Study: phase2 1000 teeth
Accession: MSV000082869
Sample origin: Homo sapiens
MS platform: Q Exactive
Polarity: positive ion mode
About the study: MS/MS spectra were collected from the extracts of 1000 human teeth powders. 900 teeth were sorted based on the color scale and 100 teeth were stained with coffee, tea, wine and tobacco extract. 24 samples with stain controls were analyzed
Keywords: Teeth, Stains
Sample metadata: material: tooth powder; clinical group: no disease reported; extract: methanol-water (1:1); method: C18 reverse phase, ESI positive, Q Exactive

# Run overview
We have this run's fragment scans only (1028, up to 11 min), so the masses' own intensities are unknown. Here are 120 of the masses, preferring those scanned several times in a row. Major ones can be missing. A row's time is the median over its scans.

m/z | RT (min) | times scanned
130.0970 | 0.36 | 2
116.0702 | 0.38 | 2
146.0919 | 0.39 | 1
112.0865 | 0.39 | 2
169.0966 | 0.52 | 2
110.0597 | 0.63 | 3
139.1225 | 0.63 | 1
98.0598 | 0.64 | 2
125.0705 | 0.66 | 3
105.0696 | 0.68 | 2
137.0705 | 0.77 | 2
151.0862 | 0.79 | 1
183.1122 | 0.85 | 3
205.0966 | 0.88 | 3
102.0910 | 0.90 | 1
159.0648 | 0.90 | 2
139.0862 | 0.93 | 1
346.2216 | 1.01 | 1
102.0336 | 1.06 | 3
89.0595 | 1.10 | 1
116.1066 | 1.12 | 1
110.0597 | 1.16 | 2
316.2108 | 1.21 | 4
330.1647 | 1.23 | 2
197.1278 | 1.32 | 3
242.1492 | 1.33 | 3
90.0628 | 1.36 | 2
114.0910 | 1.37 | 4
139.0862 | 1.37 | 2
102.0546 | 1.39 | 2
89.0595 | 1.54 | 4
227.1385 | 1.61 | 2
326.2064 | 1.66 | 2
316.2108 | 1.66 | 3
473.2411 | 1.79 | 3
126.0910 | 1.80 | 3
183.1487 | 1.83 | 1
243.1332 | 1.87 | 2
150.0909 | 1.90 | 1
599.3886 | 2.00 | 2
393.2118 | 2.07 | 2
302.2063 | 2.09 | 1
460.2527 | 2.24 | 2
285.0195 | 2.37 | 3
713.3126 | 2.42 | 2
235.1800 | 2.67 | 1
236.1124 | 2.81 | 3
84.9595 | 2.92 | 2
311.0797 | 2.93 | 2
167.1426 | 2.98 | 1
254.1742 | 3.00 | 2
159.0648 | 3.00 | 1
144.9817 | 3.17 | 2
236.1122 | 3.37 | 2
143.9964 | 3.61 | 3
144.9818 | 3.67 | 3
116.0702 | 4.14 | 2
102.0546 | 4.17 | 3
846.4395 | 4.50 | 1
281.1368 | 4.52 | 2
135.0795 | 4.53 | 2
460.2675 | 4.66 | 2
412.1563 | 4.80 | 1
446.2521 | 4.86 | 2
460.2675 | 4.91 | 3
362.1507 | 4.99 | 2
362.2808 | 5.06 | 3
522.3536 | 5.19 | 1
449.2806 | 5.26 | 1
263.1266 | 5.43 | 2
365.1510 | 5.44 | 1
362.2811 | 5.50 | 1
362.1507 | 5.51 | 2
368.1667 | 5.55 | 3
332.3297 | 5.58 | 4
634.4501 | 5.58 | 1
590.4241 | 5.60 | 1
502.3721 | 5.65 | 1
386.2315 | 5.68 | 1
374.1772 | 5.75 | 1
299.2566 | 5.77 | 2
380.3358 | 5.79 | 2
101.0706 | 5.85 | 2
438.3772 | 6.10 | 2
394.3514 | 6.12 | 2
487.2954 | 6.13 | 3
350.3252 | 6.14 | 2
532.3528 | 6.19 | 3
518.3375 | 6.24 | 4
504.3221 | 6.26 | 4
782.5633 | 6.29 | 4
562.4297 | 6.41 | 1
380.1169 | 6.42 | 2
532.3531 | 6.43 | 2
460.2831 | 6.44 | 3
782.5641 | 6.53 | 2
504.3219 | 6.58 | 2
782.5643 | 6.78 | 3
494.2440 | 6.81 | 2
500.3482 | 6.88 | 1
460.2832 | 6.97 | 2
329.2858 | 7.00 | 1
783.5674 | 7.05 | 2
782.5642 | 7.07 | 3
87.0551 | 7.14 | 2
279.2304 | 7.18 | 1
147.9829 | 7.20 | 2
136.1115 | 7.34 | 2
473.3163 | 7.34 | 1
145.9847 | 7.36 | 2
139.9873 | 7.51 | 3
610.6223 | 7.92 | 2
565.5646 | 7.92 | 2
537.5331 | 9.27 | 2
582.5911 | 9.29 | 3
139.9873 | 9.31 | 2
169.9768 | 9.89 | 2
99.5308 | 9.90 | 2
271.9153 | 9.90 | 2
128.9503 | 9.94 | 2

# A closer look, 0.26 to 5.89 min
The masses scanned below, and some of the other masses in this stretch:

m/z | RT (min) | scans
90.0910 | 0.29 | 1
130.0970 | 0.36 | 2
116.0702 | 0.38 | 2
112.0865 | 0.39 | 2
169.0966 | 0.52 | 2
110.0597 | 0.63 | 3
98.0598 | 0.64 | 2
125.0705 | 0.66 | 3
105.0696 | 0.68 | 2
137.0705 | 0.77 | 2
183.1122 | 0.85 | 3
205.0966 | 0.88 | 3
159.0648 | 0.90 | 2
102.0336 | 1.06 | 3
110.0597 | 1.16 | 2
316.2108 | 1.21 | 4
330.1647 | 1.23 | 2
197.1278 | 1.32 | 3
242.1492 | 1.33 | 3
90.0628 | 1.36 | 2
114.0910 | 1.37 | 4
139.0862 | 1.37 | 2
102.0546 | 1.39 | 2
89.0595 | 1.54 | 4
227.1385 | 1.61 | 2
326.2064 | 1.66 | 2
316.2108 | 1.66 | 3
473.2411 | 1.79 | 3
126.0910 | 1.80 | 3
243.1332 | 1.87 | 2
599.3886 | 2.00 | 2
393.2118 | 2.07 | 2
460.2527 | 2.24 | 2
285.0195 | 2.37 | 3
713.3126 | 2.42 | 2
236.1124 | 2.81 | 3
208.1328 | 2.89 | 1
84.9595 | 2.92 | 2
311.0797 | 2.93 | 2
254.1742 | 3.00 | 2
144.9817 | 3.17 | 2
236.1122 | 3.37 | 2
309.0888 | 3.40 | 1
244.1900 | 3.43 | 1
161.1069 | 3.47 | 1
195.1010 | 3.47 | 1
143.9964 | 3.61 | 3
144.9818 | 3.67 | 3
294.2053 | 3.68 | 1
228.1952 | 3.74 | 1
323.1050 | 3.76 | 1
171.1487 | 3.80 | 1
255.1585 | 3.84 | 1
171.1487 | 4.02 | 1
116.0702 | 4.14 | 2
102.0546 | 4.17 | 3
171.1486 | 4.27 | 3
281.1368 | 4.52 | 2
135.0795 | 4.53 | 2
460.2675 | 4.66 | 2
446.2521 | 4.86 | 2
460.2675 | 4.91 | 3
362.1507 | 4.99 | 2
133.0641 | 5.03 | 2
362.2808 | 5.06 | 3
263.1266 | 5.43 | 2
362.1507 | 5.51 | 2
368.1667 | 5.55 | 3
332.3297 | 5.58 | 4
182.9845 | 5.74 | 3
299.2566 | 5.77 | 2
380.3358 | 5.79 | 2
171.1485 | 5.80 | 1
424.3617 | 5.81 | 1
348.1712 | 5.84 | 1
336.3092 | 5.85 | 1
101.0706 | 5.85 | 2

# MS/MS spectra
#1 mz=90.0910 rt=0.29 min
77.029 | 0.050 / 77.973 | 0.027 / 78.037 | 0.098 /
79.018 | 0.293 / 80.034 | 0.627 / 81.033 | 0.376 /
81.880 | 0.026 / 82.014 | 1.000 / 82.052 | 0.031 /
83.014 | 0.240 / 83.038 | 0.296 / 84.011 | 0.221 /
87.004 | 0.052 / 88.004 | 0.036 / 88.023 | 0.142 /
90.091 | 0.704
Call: Best ion formula, uncertain: C4H12NO+. Some main peaks are unassigned, so the spectrum may be mixed.

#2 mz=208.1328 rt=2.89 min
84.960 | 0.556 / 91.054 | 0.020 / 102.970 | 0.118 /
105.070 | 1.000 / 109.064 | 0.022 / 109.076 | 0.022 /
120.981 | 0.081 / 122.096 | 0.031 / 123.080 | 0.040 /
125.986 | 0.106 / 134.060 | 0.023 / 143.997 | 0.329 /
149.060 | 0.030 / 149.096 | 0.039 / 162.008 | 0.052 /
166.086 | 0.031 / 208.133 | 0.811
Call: The ion is C12H18NO2+.

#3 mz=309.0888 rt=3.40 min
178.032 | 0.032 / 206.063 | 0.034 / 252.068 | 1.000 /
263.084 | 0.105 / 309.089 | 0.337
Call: Best ion formula, uncertain: C14H17N2O4S+.
Peak assignments:
309.089 = precursor
263.084 = C13H15N2O2S+ (loss of CH2O2)
252.068 = C12H14NO3S+ (loss of C2H3NO)

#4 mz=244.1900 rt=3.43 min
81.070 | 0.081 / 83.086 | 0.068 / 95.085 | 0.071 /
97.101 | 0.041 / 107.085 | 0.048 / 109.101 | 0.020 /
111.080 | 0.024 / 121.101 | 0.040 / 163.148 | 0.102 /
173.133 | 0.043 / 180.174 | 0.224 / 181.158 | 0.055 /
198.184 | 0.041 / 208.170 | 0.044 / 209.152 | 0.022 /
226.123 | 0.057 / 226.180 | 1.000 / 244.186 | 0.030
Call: C13H26NO3+; most likely C13H25NO3 as [M+H]+. No structure assigned. Class: Fatty Acyls.
Peak assignments:
226.180 = C13H24NO2+ (loss of H2O)
208.170 = C13H22NO+ (loss of 2 H2O)
198.184 = C12H24NO+ (loss of CH2O2)
181.158 = C12H21O+ (loss of CH5NO2)
180.174 = C12H22N+ (loss of CH2O2 + H2O)
173.133 = C13H17+
163.148 = C12H19+
107.085 = C8H11+
97.101 = C7H13+ (loss of C6H13NO3)
95.085 = C7H11+ (loss of C6H15NO3)
83.086 = C6H11+ (loss of C7H15NO3)
81.070 = C6H9+ (loss of C7H17NO3)
Chance of each structure for C13H25NO3 [M+H]+:
13-amino-13-oxotridecanoic acid, NC(=O)CCCCCCCCCCCC(=O)O (in silico) (21%)
other (79%)

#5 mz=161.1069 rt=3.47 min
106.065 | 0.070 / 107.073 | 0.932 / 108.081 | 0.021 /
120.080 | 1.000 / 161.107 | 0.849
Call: The ion is C10H13N2+. Class: Organonitrogen compounds.
Peak assignments:
161.107 = precursor
120.080 = C8H10N+ (loss of C2H3N)
107.073 = C7H9N+•
106.065 = C7H8N+ (loss of C3H5N)

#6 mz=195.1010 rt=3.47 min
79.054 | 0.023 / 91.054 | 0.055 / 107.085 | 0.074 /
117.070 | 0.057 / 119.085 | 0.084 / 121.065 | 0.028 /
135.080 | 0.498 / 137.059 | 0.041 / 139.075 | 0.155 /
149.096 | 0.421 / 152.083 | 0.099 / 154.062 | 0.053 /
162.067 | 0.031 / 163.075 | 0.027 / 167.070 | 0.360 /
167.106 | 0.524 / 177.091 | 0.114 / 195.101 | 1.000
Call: C11H15O3+; most likely C11H14O3 as [M+H]+. No structure assigned.
Peak assignments:
195.101 = precursor
177.091 = C11H13O2+ (loss of H2O)
167.106 = C10H15O2+ (loss of CO)
167.070 = C9H11O3+ (loss of C2H4)
163.075 = C10H11O2+ (loss of CH4O)
154.062 = C8H10O3+•
152.083 = C9H12O2+•
149.096 = C10H13O+ (loss of CH2O2)
139.075 = C8H11O2+ (loss of C3H4O)
137.059 = C8H9O2+ (loss of C3H6O)
135.080 = C9H11O+ (loss of C2H4O2)
121.065 = C8H9O+ (loss of C3H6O2)
119.085 = C9H11+ (loss of C2H4O3)
117.070 = C9H9+ (loss of C2H6O3)
107.085 = C8H11+ (loss of C3H4O3)
91.054 = C7H7+ (loss of C4H8O3)
79.054 = C6H7+ (loss of C5H8O3)

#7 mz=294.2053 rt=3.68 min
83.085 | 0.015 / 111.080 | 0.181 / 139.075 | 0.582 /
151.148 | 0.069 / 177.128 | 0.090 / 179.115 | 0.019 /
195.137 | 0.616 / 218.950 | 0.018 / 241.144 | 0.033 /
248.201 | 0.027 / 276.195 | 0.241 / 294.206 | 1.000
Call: C17H28NO3+; most likely C17H27NO3 as [M+H]+. No structure assigned.
Peak assignments:
294.206 = precursor
276.195 = C17H26NO2+ (loss of H2O)
195.137 = C12H19O2+ (loss of C5H9NO)
151.148 = C11H19+ (loss of C6H9NO3)
139.075 = C8H11O2+ (loss of C9H17NO)
111.080 = C7H11O+ (loss of C10H17NO2)

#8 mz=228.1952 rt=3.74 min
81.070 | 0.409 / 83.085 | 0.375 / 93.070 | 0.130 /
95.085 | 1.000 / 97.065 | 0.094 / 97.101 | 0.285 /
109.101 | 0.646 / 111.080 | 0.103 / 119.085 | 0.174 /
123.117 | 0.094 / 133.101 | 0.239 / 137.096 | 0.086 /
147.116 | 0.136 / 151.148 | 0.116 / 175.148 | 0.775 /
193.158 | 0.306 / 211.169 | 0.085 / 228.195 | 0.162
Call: The ion is C13H26NO2+. Class: Fatty Acyls.
Peak assignments:
228.195 = precursor
211.169 = C13H23O2+ (loss of NH3)
193.158 = C13H21O+ (loss of H2O + NH3)
175.148 = C13H19+ (loss of 2 H2O + NH3)
151.148 = C11H19+ (loss of C2H7NO2)
147.116 = C11H15+
133.101 = C10H13+
123.117 = C9H15+ (loss of C4H11NO2)
119.085 = C9H11+
111.080 = C7H11O+ (loss of C6H15NO)
109.101 = C8H13+ (loss of C5H13NO2)
97.101 = C7H13+ (loss of C6H13NO2)
97.065 = C6H9O+ (loss of C7H17NO)
95.085 = C7H11+ (loss of C6H15NO2)
93.070 = C7H9+
83.085 = C6H11+ (loss of C7H15NO2)
81.070 = C6H9+ (loss of C7H17NO2)

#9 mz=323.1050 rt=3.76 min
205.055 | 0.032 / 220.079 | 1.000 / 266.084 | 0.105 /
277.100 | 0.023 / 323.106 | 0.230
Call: C15H19N2O4S+; most likely C15H18N2O4S as [M+H]+. No structure assigned. Class: Carboxylic acids and derivatives.
Peak assignments:
323.106 = precursor
266.084 = C13H16NO3S+ (loss of C2H3NO)
220.079 = C12H14NOS+ (loss of C3H5NO3)

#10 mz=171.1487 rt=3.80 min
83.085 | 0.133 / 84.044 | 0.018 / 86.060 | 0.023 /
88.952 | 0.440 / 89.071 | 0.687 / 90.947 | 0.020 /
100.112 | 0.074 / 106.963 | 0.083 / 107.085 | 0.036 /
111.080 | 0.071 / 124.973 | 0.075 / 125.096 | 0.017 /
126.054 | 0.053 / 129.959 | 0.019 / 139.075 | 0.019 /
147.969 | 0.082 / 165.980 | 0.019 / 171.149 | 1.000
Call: C9H19N2O+; most likely C9H18N2O as [M+H]+. No structure assigned.
Peak assignments:
171.149 = precursor
111.080 = C7H11O+ (loss of C2H8N2)
107.085 = C8H11+
100.112 = C6H14N+ (loss of C3H5NO)
89.071 = C3H9N2O+ (loss of C6H10)
83.085 = C6H11+ (loss of C3H8N2O)
Chance of each structure for C9H18N2O [M+H]+:
2-amino-N-cyclohexylpropanamide, CC(N)C(=O)NC1CCCCC1 (14%)
1-Cyclohexyl-3-ethylurea, CCNC(=O)NC1CCCCC1 (6%)
other (80%)

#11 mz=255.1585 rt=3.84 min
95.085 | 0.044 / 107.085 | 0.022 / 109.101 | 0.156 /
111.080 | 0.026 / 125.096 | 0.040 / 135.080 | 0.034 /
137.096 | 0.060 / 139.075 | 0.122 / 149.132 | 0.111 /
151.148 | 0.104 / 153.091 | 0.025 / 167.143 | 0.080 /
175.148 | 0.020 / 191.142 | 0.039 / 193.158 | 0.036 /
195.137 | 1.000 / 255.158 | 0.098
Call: The ion is C14H23O4+.
Peak assignments:
255.158 = precursor
195.137 = C12H19O2+ (loss of C2H4O2)
167.143 = C11H19O+ (loss of C3H4O3)
151.148 = C11H19+ (loss of C3H4O4)
149.132 = C11H17+ (loss of C3H6O4)
139.075 = C8H11O2+ (loss of C6H12O2)
137.096 = C9H13O+ (loss of C5H10O3)
109.101 = C8H13+ (loss of C6H10O4)
95.085 = C7H11+ (loss of C7H12O4)

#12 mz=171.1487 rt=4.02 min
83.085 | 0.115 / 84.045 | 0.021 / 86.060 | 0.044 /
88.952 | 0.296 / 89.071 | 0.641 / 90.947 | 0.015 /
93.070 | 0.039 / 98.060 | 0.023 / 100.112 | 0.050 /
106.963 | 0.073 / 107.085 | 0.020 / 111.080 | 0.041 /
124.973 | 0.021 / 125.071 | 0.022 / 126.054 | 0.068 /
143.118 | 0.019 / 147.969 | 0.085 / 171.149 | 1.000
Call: C9H19N2O+; most likely C9H18N2O as [M+H]+. No structure assigned.
Peak assignments:
171.149 = precursor
111.080 = C7H11O+ (loss of C2H8N2)
100.112 = C6H14N+ (loss of C3H5NO)
93.070 = C7H9+
89.071 = C3H9N2O+ (loss of C6H10)
86.060 = C4H8NO+ (loss of C5H11N)
83.085 = C6H11+ (loss of C3H8N2O)
Chance of each structure for C9H18N2O [M+H]+:
2-amino-N-cyclohexylpropanamide, CC(N)C(=O)NC1CCCCC1 (14%)
1-Cyclohexyl-3-ethylurea, CCNC(=O)NC1CCCCC1 (6%)
other (80%)

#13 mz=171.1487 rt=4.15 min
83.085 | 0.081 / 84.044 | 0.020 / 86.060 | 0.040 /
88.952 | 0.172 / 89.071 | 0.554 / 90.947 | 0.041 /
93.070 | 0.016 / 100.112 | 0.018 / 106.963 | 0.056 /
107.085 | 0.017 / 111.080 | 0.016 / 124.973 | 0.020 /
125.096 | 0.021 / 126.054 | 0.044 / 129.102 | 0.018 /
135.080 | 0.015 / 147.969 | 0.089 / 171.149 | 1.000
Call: C9H19N2O+; most likely C9H18N2O as [M+H]+. No structure assigned.
Peak assignments:
171.149 = precursor
89.071 = C3H9N2O+ (loss of C6H10)
86.060 = C4H8NO+ (loss of C5H11N)
83.085 = C6H11+ (loss of C3H8N2O)
Chance of each structure for C9H18N2O [M+H]+:
2-amino-N-cyclohexylpropanamide, CC(N)C(=O)NC1CCCCC1 (14%)
1-Cyclohexyl-3-ethylurea, CCNC(=O)NC1CCCCC1 (6%)
other (80%)

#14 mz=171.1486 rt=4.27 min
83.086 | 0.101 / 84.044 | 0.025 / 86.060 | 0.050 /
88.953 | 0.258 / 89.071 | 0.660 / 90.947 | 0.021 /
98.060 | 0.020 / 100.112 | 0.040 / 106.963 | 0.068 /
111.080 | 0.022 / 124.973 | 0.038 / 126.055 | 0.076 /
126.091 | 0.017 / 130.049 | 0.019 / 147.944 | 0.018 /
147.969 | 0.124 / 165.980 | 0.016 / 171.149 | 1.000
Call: C9H19N2O+; most likely C9H18N2O as [M+H]+. No structure assigned.
Peak assignments:
171.149 = precursor
100.112 = C6H14N+ (loss of C3H5NO)
89.071 = C3H9N2O+ (loss of C6H10)
86.060 = C4H8NO+ (loss of C5H11N)
83.086 = C6H11+ (loss of C3H8N2O)
Chance of each structure for C9H18N2O [M+H]+:
2-amino-N-cyclohexylpropanamide, CC(N)C(=O)NC1CCCCC1 (14%)
1-Cyclohexyl-3-ethylurea, CCNC(=O)NC1CCCCC1 (6%)
other (80%)

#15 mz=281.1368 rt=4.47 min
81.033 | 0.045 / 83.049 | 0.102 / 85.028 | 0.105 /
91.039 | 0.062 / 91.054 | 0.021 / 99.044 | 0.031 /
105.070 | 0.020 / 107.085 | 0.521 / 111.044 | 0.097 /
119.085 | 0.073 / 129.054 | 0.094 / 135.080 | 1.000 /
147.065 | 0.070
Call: The ion is C15H21O5+.
Peak assignments:
147.065 = C6H11O4+ (loss of C9H10O)
135.080 = C9H11O+ (loss of C6H10O4)
129.054 = C6H9O3+ (loss of C9H12O2)
119.085 = C9H11+ (loss of C6H10O5)
111.044 = C6H7O2+ (loss of C9H14O3)
107.085 = C8H11+ (loss of C7H10O5)
91.039 = C3H7O3+ (loss of C12H14O2)
85.028 = C4H5O2+ (loss of C11H16O3)
83.049 = C5H7O+ (loss of C10H14O4)
81.033 = C5H5O+
Chance of each structure for C15H22O6 [M+H-H2O]+:
Cc1ccc(C2OC(CO)C(O)C(C(O)CO)O2)cc1C (9%)
Cc1ccc(C2OCC(O)C(C(O)C(O)CO)O2)c(C)c1 (5%)
other (86%)

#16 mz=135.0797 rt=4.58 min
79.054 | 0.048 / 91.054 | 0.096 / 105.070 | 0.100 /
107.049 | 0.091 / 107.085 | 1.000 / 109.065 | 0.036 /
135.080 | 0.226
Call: The ion is C9H11O+. Class: Benzene and substituted derivatives.
Peak assignments:
135.080 = precursor
107.085 = C8H11+ (loss of CO)
107.049 = C7H7O+ (loss of C2H4)
105.070 = C8H9+ (loss of CH2O)
91.054 = C7H7+ (loss of C2H4O)
79.054 = C6H7+ (loss of C3H4O)

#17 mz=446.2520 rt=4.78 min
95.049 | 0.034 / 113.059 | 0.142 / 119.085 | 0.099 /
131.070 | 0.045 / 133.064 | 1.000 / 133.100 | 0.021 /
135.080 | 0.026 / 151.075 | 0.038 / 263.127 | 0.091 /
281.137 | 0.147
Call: C25H36NO6+; most likely C25H32O6 as [M+NH4]+. No structure assigned.
Peak assignments:
281.137 = C15H21O5+ (loss of C10H15NO)
263.127 = C15H19O4+ (loss of C10H17NO2)
133.064 = C9H9O+
131.070 = C6H11O3+
119.085 = C9H11+
113.059 = C6H9O2+
Chance of each structure for C25H32O6 [M+NH4]+:
Cc1ccc(C2OC3COC(c4ccc(C(C)C)cc4)OC3C(C(O)CO)O2)cc1C (18%)
Cc1ccc(C2OCC3OC(c4ccc(C(C)C)cc4)OC(C(O)CO)C3O2)cc1C (10%)
Cc1ccc(C2OC(C(O)CO)C3OC(c4ccc(C)c(C)c4)OC(C)C3O2)cc1C (5%)
other (67%)

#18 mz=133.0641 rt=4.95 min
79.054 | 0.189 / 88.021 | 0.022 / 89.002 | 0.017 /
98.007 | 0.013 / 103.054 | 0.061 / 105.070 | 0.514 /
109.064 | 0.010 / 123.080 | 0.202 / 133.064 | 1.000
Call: The ion is C9H9O+. Class: Benzene and substituted derivatives.
Peak assignments:
133.064 = precursor
105.070 = C8H9+ (loss of CO)
103.054 = C8H7+ (loss of CH2O)
79.054 = C6H7+ (loss of C3H2O)

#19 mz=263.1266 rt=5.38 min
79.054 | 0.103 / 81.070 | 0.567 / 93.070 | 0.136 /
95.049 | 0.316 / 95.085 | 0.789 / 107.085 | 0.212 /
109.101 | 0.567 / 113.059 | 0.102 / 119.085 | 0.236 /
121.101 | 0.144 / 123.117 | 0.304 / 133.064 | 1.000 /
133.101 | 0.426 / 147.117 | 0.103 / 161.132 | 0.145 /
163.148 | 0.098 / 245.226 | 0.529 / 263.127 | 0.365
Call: The ion is C15H19O4+.
Peak assignments:
263.127 = precursor
163.148 = C12H19+ (loss of C3O4)
161.132 = C12H17+ (loss of C3H2O4)
147.117 = C11H15+ (loss of C4H4O4)
133.101 = C10H13+ (loss of C5H6O4)
133.064 = C9H9O+ (loss of C6H10O3)
123.117 = C9H15+ (loss of C6H4O4)
121.101 = C9H13+ (loss of C6H6O4)
119.085 = C9H11+ (loss of C6H8O4)
113.059 = C6H9O2+ (loss of C9H10O2)
109.101 = C8H13+ (loss of C7H6O4)
107.085 = C8H11+ (loss of C7H8O4)
95.085 = C7H11+ (loss of C8H8O4)
95.049 = C6H7O+ (loss of C9H12O3)
93.070 = C7H9+ (loss of C8H10O4)
81.070 = C6H9+ (loss of C9H10O4)
79.054 = C6H7+ (loss of C9H12O4)

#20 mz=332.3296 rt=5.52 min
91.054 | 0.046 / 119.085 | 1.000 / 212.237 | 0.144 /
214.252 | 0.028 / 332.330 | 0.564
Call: The ion is C23H42N+. Class: Benzene and substituted derivatives.
Peak assignments:
332.330 = precursor
212.237 = C14H30N+ (loss of C9H12)
119.085 = C9H11+
91.054 = C7H7+

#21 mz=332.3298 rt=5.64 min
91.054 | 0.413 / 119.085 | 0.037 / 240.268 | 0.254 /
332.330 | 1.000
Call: [M]+ of C23H42N: Benzyl-dimethyl-tetradecylammonium, CCCCCCCCCCCCCC[N+](C)(C)Cc1ccccc1, or an isomer much like it. Class: Benzene and substituted derivatives.
Peak assignments:
332.330 = precursor
240.268 = C16H34N+ (loss of C7H8)
119.085 = C9H11+
91.054 = C7H7+

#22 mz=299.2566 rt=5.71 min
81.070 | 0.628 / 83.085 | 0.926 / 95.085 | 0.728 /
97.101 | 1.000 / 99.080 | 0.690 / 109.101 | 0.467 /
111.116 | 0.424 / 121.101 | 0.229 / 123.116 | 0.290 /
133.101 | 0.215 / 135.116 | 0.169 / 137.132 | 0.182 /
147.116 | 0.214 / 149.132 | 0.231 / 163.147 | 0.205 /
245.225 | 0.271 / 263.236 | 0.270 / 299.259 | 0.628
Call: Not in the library, but it fragments like FA 18:2 offset by +18.0106 = +H2O. Ion formula C18H35O3+. Likely change: water added: a hydrated form, or a less dehydrated ion of the same compound. Treat the relationship as a lead only.
Peak assignments:
299.259 = precursor
263.236 = C18H31O+ (loss of 2 H2O)
245.225 = C18H29+ (loss of 3 H2O)
163.147 = C12H19+
149.132 = C11H17+
147.116 = C11H15+
137.132 = C10H17+ (loss of C8H18O3)
135.116 = C10H15+
133.101 = C10H13+
123.116 = C9H15+ (loss of C9H20O3)
121.101 = C9H13+
111.116 = C8H15+ (loss of C10H20O3)
109.101 = C8H13+ (loss of C10H22O3)
99.080 = C6H11O+
97.101 = C7H13+
95.085 = C7H11+
83.085 = C6H11+
81.070 = C6H9+

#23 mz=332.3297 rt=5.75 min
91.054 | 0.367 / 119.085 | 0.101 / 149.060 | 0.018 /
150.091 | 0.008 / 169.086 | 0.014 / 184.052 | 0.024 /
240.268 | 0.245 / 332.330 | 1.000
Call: [M]+ of C23H42N: Benzyl-dimethyl-tetradecylammonium, CCCCCCCCCCCCCC[N+](C)(C)Cc1ccccc1, or an isomer much like it. Class: Benzene and substituted derivatives.
Peak assignments:
332.330 = precursor
240.268 = C16H34N+ (loss of C7H8)
119.085 = C9H11+
91.054 = C7H7+

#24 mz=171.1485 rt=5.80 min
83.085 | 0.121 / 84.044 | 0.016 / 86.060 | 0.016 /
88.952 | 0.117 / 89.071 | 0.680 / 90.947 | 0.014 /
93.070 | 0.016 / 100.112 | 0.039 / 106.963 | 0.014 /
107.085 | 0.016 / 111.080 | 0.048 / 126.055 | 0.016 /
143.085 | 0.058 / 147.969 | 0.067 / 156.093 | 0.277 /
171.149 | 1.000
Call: C9H19N2O+; most likely C9H18N2O as [M+H]+. No structure assigned.
Peak assignments:
171.149 = precursor
111.080 = C7H11O+ (loss of C2H8N2)
100.112 = C6H14N+ (loss of C3H5NO)
89.071 = C3H9N2O+ (loss of C6H10)
83.085 = C6H11+ (loss of C3H8N2O)
Chance of each structure for C9H18N2O [M+H]+:
2-amino-N-cyclohexylpropanamide, CC(N)C(=O)NC1CCCCC1 (10%)
other (90%)

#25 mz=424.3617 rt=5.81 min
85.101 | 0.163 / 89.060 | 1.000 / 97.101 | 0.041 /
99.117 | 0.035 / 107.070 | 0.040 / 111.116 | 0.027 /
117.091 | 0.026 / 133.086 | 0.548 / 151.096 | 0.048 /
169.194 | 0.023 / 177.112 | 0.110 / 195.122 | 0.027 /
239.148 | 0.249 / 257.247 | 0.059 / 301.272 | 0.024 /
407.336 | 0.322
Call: Likely Laureth-5, CCCCCCCCCCCCOCCOCCOCCOCCOCCO or a close isomer (C22H46O6, [M+NH4]+). Class: Organooxygen compounds.
Peak assignments:
407.336 = C22H47O6+ (loss of NH3)
239.148 = C10H23O6+ (loss of C12H27N)
151.096 = C6H15O4+
107.070 = C4H11O3+
97.101 = C7H13+
85.101 = C6H13+

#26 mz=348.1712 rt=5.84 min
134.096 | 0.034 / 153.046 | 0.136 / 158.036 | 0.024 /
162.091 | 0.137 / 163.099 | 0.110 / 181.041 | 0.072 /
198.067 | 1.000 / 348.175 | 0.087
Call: C20H27ClNO2+; most likely C20H26ClNO2 as [M+H]+. No structure assigned.
Peak assignments:
348.175 = precursor
198.067 = C10H13ClNO+ (loss of C10H14O)
181.041 = C10H10ClO+ (loss of C10H17NO)
163.099 = C10H13NO+•
162.091 = C10H12NO+ (loss of C10H15ClO)
153.046 = C9H10Cl+ (loss of C11H17NO2)

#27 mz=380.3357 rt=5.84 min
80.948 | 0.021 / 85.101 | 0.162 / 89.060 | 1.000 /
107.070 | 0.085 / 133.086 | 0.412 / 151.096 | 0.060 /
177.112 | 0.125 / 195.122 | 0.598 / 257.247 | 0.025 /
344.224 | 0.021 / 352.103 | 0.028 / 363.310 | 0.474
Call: Likely 3,6,9,12-Tetraoxatetracosan-1-ol, CCCCCCCCCCCCOCCOCCOCCOCCO or a close isomer (C20H42O5, [M+NH4]+). Class: Organooxygen compounds.
Peak assignments:
363.310 = C20H43O5+ (loss of NH3)
195.122 = C8H19O5+ (loss of C12H27N)
151.096 = C6H15O4+
107.070 = C4H11O3+
85.101 = C6H13+

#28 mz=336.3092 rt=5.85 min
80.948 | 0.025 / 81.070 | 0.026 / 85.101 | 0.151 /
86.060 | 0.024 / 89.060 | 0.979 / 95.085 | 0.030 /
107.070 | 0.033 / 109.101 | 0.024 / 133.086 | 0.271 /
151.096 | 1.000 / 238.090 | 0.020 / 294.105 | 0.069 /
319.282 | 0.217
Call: Likely Triethylene Glycol Monododecyl Ether, CCCCCCCCCCCCOCCOCCOCCO or a close isomer (C18H38O4, [M+NH4]+). Class: Organooxygen compounds.
Peak assignments:
319.282 = C18H39O4+ (loss of NH3)
151.096 = C6H15O4+ (loss of C12H27N)
85.101 = C6H13+

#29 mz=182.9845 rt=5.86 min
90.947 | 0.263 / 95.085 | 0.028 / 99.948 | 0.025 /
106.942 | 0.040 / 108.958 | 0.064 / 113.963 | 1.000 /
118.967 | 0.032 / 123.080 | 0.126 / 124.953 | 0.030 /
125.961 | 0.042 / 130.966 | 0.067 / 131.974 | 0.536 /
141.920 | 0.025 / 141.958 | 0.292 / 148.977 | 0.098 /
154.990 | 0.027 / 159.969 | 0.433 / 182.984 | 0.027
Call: Likely inorganic or metal-containing ion.

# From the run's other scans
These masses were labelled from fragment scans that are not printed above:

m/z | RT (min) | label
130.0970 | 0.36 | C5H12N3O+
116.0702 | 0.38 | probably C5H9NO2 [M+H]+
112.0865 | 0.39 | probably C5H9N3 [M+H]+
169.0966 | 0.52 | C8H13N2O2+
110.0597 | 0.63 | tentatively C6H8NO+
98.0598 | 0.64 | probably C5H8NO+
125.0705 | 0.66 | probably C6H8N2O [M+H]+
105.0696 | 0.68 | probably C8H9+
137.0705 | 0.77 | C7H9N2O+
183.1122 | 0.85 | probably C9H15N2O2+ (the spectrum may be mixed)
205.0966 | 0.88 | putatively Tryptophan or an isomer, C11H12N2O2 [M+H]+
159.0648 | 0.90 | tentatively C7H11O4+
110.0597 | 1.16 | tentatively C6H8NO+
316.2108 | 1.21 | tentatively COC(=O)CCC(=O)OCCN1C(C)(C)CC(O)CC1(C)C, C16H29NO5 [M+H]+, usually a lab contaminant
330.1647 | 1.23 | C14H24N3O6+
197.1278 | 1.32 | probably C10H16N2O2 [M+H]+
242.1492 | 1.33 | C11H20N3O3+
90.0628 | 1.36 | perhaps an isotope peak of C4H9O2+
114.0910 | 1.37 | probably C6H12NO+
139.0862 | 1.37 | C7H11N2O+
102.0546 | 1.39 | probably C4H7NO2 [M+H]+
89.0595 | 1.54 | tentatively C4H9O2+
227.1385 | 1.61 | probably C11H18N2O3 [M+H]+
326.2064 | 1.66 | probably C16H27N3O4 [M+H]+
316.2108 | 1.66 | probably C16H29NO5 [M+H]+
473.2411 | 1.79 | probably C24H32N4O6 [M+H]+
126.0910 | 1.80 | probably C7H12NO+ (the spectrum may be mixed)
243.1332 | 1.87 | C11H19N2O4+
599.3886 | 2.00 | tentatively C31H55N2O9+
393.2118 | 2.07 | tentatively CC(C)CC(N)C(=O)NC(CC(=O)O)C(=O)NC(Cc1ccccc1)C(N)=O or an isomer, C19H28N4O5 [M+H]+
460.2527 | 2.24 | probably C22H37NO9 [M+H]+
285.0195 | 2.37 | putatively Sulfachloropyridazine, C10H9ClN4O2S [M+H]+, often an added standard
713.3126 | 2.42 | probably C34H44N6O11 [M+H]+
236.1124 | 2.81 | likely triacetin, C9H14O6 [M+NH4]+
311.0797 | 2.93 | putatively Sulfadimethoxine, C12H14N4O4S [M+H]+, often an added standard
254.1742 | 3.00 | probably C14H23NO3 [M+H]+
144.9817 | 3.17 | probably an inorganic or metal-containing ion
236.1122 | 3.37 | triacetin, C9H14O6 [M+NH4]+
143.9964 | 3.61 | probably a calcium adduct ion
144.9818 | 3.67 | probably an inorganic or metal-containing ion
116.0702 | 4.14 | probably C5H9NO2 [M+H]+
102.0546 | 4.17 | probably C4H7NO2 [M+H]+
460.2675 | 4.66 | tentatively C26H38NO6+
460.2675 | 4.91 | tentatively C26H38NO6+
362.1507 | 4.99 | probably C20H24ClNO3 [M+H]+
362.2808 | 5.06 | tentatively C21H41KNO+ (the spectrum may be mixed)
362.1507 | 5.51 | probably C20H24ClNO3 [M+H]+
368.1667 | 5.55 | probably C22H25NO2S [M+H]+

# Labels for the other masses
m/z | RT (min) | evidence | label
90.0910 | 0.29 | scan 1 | tentatively C4H12NO+ (the spectrum may be mixed)
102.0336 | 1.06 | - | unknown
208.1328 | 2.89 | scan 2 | probably C12H18NO2+
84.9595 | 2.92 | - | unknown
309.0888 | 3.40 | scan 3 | tentatively C14H17N2O4S+
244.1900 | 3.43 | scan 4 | probably C13H25NO3 [M+H]+
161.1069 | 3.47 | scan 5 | C10H13N2+
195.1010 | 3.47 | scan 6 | probably C11H14O3 [M+H]+
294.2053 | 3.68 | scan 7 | probably C17H27NO3 [M+H]+
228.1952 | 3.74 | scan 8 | C13H26NO2+
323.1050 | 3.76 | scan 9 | probably C15H18N2O4S [M+H]+
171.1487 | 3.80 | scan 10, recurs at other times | probably C9H18N2O [M+H]+ (perhaps background, or a peak's tail)
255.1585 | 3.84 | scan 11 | C14H23O4+
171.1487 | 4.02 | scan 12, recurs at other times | probably C9H18N2O [M+H]+ (perhaps background, or a peak's tail)
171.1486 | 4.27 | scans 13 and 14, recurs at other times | probably C9H18N2O [M+H]+ (perhaps background, or a peak's tail)
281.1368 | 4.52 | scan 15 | C15H21O5+
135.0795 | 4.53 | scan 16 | C9H11O+
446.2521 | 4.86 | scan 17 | probably C25H32O6 [M+NH4]+
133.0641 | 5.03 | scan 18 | C9H9O+
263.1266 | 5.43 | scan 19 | C15H19O4+
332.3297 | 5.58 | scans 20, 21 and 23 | Benzyl-dimethyl-tetradecylammonium or an isomer, C23H42N [M]+, usually a lab contaminant
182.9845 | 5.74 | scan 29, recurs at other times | probably an inorganic or metal-containing ion (perhaps background, or a peak's tail)
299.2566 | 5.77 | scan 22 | C18H35O3+
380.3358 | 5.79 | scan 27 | likely 3,6,9,12-Tetraoxatetracosan-1-ol or an isomer, C20H42O5 [M+NH4]+, usually a lab contaminant
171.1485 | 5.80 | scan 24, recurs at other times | probably C9H18N2O [M+H]+ (perhaps background, or a peak's tail)
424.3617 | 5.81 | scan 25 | likely Laureth-5 or an isomer, C22H46O6 [M+NH4]+, usually a lab contaminant
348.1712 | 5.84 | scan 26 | probably C20H26ClNO2 [M+H]+
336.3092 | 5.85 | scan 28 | likely Triethylene Glycol Monododecyl Ether or an isomer, C18H38O4 [M+NH4]+, usually a lab contaminant
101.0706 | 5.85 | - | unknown